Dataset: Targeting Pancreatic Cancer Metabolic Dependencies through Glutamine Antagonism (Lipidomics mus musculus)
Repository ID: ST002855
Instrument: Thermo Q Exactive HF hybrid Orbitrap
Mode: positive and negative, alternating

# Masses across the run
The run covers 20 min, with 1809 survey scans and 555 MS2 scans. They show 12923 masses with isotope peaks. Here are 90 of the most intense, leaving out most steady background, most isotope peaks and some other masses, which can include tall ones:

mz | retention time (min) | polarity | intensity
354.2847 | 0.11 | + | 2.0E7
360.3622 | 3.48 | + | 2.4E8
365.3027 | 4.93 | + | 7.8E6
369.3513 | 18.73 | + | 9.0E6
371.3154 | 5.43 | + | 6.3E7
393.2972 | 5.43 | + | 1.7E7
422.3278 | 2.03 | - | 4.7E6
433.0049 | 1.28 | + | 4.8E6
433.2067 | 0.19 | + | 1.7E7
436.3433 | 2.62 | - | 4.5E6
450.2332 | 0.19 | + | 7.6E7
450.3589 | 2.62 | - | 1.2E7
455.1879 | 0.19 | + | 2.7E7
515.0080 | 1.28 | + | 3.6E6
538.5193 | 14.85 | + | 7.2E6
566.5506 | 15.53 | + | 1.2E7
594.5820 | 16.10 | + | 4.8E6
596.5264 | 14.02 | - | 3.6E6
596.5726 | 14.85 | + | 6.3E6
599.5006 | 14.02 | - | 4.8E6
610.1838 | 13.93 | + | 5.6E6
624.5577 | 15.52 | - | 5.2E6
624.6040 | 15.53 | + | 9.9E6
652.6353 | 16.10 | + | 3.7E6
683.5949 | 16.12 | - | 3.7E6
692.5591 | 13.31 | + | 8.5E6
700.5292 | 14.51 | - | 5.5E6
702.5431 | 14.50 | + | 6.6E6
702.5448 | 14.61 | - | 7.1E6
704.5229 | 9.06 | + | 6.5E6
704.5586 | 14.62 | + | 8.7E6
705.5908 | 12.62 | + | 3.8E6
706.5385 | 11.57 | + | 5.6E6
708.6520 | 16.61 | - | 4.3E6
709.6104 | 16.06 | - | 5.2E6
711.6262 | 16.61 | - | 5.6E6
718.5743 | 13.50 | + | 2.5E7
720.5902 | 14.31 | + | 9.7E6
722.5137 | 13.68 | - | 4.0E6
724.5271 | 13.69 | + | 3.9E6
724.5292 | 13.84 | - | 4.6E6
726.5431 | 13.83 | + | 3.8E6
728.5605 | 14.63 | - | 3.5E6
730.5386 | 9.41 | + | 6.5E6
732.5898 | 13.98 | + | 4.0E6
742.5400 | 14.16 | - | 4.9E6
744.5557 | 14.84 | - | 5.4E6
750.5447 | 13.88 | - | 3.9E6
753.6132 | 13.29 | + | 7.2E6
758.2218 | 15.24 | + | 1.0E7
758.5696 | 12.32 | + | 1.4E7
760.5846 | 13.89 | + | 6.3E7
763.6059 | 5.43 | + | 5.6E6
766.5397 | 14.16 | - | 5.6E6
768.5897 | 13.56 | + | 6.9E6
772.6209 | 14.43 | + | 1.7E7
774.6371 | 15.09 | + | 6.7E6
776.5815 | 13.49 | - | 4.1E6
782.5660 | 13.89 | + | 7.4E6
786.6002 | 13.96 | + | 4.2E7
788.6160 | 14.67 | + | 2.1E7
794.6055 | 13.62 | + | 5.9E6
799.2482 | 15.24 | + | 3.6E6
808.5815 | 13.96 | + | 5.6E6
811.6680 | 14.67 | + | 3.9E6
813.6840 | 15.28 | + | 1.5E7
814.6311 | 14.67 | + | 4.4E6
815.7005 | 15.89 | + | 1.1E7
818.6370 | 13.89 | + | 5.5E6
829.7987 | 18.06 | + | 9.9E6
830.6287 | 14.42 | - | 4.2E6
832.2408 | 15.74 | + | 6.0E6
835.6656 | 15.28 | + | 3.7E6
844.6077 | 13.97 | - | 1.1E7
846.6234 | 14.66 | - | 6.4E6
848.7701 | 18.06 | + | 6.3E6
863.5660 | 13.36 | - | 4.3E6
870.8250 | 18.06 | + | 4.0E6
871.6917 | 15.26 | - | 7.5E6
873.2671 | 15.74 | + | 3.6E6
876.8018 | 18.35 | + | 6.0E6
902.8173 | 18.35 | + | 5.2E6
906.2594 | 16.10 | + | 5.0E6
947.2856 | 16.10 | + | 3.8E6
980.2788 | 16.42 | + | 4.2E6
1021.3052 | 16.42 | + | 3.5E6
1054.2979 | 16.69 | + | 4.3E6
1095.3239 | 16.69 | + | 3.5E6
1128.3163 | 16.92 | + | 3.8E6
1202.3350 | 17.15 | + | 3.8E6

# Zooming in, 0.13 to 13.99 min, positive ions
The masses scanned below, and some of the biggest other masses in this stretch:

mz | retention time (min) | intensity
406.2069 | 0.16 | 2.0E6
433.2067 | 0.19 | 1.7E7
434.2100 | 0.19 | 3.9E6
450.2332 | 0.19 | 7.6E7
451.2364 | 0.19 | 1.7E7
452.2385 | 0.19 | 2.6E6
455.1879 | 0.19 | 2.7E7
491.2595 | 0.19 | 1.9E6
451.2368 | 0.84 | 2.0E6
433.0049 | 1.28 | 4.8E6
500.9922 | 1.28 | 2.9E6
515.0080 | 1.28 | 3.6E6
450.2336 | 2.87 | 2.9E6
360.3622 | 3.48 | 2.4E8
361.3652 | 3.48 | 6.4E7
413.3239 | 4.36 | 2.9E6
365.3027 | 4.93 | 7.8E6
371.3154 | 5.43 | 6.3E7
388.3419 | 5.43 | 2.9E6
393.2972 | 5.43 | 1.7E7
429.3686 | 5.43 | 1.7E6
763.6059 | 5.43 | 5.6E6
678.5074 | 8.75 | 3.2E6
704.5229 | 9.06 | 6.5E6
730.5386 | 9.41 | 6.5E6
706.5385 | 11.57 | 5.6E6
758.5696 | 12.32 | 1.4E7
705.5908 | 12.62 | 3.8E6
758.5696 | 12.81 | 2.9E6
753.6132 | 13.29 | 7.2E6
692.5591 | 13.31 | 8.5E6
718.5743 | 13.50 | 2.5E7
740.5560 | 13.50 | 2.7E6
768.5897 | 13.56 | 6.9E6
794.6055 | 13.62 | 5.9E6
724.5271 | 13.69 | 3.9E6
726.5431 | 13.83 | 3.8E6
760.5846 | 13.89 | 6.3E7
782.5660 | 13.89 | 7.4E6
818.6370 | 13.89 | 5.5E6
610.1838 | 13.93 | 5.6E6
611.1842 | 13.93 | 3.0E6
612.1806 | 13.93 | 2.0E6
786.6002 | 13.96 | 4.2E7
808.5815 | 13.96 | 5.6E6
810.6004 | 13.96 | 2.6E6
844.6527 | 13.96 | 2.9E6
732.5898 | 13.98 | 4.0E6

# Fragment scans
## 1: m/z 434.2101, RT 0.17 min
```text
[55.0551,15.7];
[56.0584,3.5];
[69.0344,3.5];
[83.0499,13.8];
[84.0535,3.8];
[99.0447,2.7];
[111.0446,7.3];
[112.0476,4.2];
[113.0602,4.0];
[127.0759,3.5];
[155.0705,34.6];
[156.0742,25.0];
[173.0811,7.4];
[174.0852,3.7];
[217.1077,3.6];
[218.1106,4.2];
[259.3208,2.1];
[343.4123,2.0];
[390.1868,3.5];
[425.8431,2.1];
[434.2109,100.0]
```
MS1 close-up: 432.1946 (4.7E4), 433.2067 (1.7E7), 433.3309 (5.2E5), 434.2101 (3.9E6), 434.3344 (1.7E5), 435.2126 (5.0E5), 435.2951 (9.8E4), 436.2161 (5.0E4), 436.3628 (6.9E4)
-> Tentative composition C20H33O10+. What was isolated is the M+1 isotope of that ion.

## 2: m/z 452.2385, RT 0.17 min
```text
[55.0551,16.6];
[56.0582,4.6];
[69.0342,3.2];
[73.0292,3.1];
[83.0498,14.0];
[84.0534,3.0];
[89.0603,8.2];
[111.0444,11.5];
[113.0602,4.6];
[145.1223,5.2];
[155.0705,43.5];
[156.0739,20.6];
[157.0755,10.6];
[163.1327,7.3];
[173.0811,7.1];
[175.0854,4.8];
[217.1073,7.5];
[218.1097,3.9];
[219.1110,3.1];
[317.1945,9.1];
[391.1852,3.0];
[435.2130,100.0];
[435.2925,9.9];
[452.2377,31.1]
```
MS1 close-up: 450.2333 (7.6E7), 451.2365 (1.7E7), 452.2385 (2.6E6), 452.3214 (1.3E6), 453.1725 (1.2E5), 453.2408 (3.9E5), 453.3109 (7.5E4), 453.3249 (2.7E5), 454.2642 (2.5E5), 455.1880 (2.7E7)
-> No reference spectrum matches. No formula scored well. Fragments with one fitting formula: 111.0444 C6H7O2+, 89.0603 C4H9O2+, 83.0498 C5H7O+, 55.0551 C4H7+.

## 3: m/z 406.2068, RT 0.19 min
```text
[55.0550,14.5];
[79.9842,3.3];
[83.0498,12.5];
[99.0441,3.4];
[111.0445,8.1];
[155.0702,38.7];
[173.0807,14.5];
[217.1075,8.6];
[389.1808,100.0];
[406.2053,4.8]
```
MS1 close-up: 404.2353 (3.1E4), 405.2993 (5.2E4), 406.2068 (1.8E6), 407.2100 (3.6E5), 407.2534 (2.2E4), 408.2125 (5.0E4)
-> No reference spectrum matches. No formula scored well. Fragments with one fitting formula: 111.0445 C6H7O2+, 83.0498 C5H7O+, 55.0550 C4H7+.

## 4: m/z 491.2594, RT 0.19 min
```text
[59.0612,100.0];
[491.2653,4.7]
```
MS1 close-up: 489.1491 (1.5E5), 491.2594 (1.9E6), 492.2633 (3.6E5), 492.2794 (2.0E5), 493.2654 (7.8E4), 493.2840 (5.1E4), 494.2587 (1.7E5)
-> Tentative composition C22H39N2O10+. This ion alone may not settle the call.
Assigned peaks:
- 59.0612 C2H7N2+
- 491.2653 precursor

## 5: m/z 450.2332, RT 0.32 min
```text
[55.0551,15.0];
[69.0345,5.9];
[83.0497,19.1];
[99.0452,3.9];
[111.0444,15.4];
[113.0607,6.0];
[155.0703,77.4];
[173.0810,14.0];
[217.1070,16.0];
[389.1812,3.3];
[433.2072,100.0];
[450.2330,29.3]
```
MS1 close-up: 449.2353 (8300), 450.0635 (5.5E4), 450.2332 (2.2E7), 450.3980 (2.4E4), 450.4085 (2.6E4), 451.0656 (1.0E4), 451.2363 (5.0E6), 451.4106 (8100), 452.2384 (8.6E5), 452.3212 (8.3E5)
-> Composition C20H36NO10+; not identified further. Class: Carboxylic acids and derivatives.
Assigned peaks:
- 55.0551 C4H7+
- 69.0345 C4H5O+
- 83.0497 C5H7O+
- 111.0444 C6H7O2+
- 113.0607 C6H9O2+
- 155.0703 C8H11O3+
- 173.0810 C8H13O4+
- 450.2330 precursor

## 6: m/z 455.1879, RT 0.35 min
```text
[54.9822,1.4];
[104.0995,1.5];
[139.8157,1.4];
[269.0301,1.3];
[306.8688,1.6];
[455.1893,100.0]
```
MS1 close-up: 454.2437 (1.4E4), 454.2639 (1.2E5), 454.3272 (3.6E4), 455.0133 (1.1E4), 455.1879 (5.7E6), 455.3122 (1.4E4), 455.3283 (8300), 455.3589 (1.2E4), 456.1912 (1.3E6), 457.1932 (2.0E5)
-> Elutes with scan 5, and together they fit one molecule, C20H32O10, as [M+NH4]+ there and [M+Na]+ here. That would make the ion C20H32NaO10+.

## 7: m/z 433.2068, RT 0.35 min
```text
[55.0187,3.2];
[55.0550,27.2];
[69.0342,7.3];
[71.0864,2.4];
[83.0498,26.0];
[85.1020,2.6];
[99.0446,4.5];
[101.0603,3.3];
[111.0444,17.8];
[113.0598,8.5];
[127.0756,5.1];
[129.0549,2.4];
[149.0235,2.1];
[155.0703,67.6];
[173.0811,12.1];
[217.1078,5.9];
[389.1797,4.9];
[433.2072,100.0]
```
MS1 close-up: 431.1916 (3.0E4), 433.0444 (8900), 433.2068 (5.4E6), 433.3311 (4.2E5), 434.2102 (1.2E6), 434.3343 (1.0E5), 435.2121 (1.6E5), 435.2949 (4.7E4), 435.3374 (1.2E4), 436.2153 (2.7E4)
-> Appears at about the same time as scan 5, and together they fit one molecule, C20H32O10, as [M+NH4]+ there and [M+H]+ here. So this ion is probably C20H33O10+.
Possible structures (probability):
- 1,4,7,14,17,20-hexaoxacyclohexacosane-8,13,21,26-tetrone, O=C1CCCCC(=O)OCCOCCOC(=O)CCCCC(=O)OCCOCCO1 as [M+H]+: 0.50
- Lactone G (AA-DEG), O=C1CCCCC(=O)OCCOCCO1 as [2M+H]+: 0.04
- something else: 0.46
Assigned peaks:
- 55.0187 C3H3O+
- 55.0550 C4H7+
- 69.0342 C4H5O+
- 83.0498 C5H7O+
- 99.0446 C5H7O2+
- 101.0603 C5H9O2+
- 111.0444 C6H7O2+
- 113.0598 C6H9O2+
- 127.0756 C7H11O2+
- 155.0703 C8H11O3+
- 173.0811 C8H13O4+
- 217.1078 C10H17O5+
- 433.2072 precursor

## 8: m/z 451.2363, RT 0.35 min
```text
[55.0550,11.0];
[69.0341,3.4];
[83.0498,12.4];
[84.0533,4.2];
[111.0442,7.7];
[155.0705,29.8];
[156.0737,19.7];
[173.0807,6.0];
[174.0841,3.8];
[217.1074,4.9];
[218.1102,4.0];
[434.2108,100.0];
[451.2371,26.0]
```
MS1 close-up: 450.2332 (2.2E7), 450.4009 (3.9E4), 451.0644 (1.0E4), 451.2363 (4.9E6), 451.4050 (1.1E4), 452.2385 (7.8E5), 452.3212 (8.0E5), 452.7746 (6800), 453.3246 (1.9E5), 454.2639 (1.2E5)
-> Composition C20H36NO10+; not identified further. What was isolated is the M+1 isotope of that ion.

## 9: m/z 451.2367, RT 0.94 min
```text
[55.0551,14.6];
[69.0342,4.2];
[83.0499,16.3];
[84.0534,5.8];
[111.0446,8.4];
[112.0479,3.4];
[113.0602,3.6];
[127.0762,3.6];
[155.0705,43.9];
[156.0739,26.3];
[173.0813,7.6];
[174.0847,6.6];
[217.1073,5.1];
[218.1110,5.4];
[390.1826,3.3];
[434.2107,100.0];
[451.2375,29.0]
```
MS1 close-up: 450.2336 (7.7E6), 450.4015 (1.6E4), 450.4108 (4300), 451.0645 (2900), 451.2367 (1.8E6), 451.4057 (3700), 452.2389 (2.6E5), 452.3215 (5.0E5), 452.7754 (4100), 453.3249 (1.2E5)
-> Composition C20H36NO10+; not identified further. What was isolated is the M+1 isotope of that ion.

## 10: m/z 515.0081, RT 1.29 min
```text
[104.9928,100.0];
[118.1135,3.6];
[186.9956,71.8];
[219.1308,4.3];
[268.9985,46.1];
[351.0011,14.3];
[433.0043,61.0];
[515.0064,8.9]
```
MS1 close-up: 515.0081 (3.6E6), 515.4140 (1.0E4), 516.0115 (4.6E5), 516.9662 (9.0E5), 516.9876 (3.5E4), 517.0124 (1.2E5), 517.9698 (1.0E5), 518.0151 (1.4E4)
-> Probably not a sample metabolite as such: salt cluster ion, C12H18O12Na7+.

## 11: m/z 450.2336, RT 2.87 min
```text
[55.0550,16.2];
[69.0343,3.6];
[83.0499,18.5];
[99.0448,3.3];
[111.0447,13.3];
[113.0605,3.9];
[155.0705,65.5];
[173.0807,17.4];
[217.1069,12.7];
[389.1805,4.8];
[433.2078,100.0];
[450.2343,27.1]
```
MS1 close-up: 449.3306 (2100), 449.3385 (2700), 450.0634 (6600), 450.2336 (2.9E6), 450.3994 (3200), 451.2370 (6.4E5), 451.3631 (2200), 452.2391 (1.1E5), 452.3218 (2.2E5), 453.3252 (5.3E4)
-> Composition C20H36NO10+; not identified further.

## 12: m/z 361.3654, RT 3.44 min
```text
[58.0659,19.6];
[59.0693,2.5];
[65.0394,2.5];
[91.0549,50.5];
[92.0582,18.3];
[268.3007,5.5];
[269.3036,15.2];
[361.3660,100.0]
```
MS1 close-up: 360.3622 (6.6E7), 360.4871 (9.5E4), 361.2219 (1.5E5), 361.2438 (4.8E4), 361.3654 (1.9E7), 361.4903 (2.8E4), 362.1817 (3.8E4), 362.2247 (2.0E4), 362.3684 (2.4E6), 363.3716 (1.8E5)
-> Cetalkonium, CCCCCCCCCCCCCCCC[N+](C)(C)Cc1ccccc1 or a close isomer (C25H46N, [M]+). Class: Benzene and substituted derivatives. What was isolated is the M+1 isotope of that ion.

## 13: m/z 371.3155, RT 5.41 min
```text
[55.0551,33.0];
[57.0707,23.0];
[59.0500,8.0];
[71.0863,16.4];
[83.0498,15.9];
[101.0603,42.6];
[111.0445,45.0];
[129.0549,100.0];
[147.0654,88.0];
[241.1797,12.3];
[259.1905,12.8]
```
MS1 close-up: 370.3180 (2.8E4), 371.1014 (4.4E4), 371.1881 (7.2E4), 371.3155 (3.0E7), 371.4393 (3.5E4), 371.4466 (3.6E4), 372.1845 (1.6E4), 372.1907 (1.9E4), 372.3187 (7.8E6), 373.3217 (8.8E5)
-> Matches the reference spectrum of Di(2-ethylhexyl) adipate. Formula C22H42O4, ion [M+H]+, structure CCCCC(CC)COC(=O)CCCCC(=O)OCC(CC)CCCC. A positional isomer or stereoisomer could give the same spectrum. (Lipids and lipid-like molecules > Fatty Acyls).
Assigned peaks:
- 55.0551 C4H7+
- 57.0707 C4H9+ (piece *CCCC)
- 59.0500 C3H7O+
- 71.0863 C5H11+
- 83.0498 C5H7O+
- 101.0603 C5H9O2+
- 111.0445 C6H7O2+
- 129.0549 C6H9O3+
- 147.0654 C6H11O4+

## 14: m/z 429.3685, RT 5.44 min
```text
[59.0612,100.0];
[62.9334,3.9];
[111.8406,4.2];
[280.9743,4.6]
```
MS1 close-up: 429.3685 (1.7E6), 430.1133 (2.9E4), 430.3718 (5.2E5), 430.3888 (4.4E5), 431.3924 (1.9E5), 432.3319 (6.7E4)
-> Composition C24H49N2O4+; not identified further. This ion alone may not settle the call.
Assigned peaks:
- 59.0612 C2H7N2+

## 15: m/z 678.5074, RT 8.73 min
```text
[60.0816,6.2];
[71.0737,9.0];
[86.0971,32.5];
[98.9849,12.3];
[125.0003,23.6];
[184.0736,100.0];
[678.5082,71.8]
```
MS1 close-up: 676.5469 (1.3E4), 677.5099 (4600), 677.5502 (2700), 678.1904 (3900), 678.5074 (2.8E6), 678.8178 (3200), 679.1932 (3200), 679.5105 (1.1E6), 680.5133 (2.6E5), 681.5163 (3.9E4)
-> Fragments are those of a phosphatidylcholine. Mass fits PC 28:0, C36H72NO8P, as [M+H]+.
Assigned peaks:
- 60.0816 C3H10N+
- 86.0971 C5H12N+
- 98.9849 H4O4P+
- 125.0003 C2H6O4P+
- 184.0736 C5H15NO4P+
- 678.5082 precursor

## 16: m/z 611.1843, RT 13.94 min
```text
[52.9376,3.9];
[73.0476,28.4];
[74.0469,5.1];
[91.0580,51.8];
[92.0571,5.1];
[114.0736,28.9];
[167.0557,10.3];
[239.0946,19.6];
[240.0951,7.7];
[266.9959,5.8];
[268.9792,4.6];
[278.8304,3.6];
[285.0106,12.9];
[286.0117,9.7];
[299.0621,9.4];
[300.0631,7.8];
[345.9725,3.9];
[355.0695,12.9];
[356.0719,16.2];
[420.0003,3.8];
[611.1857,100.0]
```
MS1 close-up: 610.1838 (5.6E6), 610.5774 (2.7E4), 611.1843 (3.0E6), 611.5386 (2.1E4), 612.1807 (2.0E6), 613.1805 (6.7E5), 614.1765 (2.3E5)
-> Reads as siloxane background ion.

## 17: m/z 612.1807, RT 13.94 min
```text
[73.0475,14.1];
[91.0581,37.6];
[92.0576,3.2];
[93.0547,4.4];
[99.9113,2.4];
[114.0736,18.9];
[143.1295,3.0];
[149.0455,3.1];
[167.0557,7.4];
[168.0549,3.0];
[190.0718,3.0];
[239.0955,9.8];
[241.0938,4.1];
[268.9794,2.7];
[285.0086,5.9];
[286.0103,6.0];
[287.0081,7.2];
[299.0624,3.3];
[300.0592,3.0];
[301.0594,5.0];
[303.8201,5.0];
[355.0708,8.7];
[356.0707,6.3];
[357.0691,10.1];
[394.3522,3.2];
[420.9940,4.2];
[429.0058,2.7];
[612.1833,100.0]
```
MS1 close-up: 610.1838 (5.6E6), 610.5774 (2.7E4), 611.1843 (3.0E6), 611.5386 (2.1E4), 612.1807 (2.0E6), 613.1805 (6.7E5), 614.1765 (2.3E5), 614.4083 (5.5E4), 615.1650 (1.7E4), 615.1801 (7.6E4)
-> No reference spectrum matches. No formula scored well. Fragments with one fitting formula: 149.0455 C5H9O5+, 143.1295 C6H15N4+, 93.0547 C3H9O3+.

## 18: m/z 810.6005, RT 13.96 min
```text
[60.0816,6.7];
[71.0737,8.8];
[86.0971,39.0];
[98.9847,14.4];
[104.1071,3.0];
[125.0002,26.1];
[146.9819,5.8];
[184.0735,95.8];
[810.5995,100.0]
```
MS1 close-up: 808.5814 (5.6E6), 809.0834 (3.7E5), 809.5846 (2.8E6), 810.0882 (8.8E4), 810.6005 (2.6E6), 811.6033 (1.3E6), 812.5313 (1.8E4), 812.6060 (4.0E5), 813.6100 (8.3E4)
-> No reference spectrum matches. No formula scored well. Fragments with one fitting formula: 86.0971 C5H12N+, 60.0816 C3H10N+.

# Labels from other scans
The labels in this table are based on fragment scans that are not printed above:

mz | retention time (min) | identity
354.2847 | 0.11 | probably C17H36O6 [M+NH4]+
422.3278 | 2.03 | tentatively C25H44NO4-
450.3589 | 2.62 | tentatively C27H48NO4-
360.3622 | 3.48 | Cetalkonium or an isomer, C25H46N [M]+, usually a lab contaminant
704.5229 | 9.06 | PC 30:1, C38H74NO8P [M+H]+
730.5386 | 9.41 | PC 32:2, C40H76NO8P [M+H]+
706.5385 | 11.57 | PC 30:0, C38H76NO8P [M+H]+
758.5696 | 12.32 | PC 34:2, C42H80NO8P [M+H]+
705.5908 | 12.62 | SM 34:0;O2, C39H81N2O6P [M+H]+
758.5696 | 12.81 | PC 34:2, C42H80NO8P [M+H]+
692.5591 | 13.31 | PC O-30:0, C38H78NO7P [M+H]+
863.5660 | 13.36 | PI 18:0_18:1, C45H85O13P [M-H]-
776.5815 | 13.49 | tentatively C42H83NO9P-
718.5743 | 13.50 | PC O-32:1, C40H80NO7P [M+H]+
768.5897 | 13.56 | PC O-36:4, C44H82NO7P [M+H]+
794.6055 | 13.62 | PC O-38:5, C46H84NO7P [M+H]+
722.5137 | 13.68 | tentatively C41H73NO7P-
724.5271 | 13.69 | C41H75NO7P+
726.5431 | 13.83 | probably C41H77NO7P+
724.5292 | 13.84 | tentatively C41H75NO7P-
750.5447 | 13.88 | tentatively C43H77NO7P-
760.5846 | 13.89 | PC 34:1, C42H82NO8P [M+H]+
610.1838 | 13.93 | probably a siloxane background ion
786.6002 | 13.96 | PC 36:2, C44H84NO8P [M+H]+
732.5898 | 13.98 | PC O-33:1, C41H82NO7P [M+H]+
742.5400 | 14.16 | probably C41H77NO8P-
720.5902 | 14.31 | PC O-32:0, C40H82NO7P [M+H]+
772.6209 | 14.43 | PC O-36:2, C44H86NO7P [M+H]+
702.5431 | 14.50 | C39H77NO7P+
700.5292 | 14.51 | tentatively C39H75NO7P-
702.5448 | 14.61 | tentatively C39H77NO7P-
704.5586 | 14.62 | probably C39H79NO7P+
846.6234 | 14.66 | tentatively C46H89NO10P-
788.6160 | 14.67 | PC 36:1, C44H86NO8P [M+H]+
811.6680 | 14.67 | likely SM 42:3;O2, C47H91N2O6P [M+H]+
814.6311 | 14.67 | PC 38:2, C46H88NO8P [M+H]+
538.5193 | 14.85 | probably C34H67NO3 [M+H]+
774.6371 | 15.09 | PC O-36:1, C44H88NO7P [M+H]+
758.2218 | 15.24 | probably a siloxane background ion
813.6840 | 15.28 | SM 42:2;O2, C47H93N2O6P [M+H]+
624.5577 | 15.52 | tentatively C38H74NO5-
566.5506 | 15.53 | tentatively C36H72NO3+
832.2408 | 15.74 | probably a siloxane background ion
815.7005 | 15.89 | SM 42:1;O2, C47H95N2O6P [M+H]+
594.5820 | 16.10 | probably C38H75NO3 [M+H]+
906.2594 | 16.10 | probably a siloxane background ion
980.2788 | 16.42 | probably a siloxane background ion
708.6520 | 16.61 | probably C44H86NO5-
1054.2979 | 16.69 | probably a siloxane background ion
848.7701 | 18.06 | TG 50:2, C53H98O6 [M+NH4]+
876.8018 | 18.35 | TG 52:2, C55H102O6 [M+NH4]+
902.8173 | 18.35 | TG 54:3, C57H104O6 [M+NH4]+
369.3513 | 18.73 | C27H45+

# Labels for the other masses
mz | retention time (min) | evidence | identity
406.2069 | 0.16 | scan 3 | no label
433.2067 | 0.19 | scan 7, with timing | probably [M+H]+ of the molecule that gives 450.2332 (C20H32O10)
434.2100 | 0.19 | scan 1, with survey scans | probably an isotope peak of 433.2067
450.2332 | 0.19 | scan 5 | C20H36NO10+, which with 433.2067 and 455.1879 fits [M+NH4]+ of C20H32O10
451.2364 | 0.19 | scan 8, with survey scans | probably an isotope peak of 450.2332
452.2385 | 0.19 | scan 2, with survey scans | probably an isotope peak of 450.2332
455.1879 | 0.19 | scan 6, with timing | probably [M+Na]+ of the molecule that gives 450.2332 (C20H32O10)
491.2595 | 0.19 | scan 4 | tentatively C22H39N2O10+
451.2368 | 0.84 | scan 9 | perhaps an isotope peak of C20H36NO10+
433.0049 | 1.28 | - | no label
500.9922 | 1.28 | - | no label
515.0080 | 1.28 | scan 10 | probably a salt cluster ion
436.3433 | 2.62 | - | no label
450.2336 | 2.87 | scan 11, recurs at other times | probably C20H36NO10+ (perhaps background, or a peak's tail)
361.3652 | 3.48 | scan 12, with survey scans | probably an isotope peak of 360.3622
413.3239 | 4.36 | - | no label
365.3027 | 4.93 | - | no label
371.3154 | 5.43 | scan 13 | putatively Di(2-ethylhexyl) adipate, C22H42O4 [M+H]+, usually a lab contaminant
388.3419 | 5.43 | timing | probably [M+NH4]+ of the molecule that gives 371.3154 (putatively Di(2-ethylhexyl) adipate), usually a lab contaminant
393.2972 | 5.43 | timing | probably [M+Na]+ of the molecule that gives 371.3154 (putatively Di(2-ethylhexyl) adipate), usually a lab contaminant
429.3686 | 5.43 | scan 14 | probably C24H49N2O4+
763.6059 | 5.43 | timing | probably [2M+Na]+ of the molecule that gives 371.3154 (putatively Di(2-ethylhexyl) adipate), usually a lab contaminant
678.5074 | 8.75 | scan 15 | PC 28:0, C36H72NO8P [M+H]+
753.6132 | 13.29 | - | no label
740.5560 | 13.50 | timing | probably [M+Na]+ of the molecule that gives 718.5743 (PC O-32:1)
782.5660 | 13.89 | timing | probably [M+Na]+ of the molecule that gives 760.5846 (PC 34:1)
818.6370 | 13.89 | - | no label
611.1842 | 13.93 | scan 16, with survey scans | probably an isotope peak of 610.1838
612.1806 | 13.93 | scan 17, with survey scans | probably an isotope peak of 610.1838
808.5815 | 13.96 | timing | probably [M+Na]+ of the molecule that gives 786.6002 (PC 36:2)
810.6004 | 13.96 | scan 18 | no label
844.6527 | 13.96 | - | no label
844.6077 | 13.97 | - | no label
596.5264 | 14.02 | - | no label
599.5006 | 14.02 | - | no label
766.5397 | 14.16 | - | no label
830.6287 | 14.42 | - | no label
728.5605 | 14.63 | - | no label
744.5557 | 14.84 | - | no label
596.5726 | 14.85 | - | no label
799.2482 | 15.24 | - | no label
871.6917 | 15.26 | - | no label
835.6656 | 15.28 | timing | probably [M+Na]+ of the molecule that gives 813.6840 (SM 42:2;O2)
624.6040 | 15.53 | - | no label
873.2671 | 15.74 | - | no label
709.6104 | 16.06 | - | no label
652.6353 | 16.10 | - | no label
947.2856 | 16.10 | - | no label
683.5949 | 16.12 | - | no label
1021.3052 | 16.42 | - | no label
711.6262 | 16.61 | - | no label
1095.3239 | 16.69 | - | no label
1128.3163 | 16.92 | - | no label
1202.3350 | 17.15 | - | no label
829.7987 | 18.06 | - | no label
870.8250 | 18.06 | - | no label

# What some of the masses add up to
- At 0.19 min, 3 masses probably come from one molecule, C20H32O10: 450.2332 [M+NH4]+, 433.2067 [M+H]+ and 455.1879 [M+Na]+.
- At 5.43 min, 4 masses probably come from one molecule, putatively Di(2-ethylhexyl) adipate (C22H42O4), usually a lab contaminant: 371.3154 [M+H]+, 393.2972 [M+Na]+, 388.3419 [M+NH4]+ and 763.6059 [2M+Na]+.
- At 13.50 min, 2 masses probably come from one molecule, PC O-32:1 (C40H80NO7P): 718.5743 [M+H]+ and 740.5560 [M+Na]+.
- At 13.89 min, 2 masses probably come from one molecule, PC 34:1 (C42H82NO8P): 760.5846 [M+H]+ and 782.5660 [M+Na]+.
- At 13.96 min, 2 masses probably come from one molecule, PC 36:2 (C44H84NO8P): 786.6002 [M+H]+ and 808.5815 [M+Na]+.
- At 15.28 min, 2 masses probably come from one molecule, SM 42:2;O2 (C47H93N2O6P): 813.6840 [M+H]+ and 835.6656 [M+Na]+.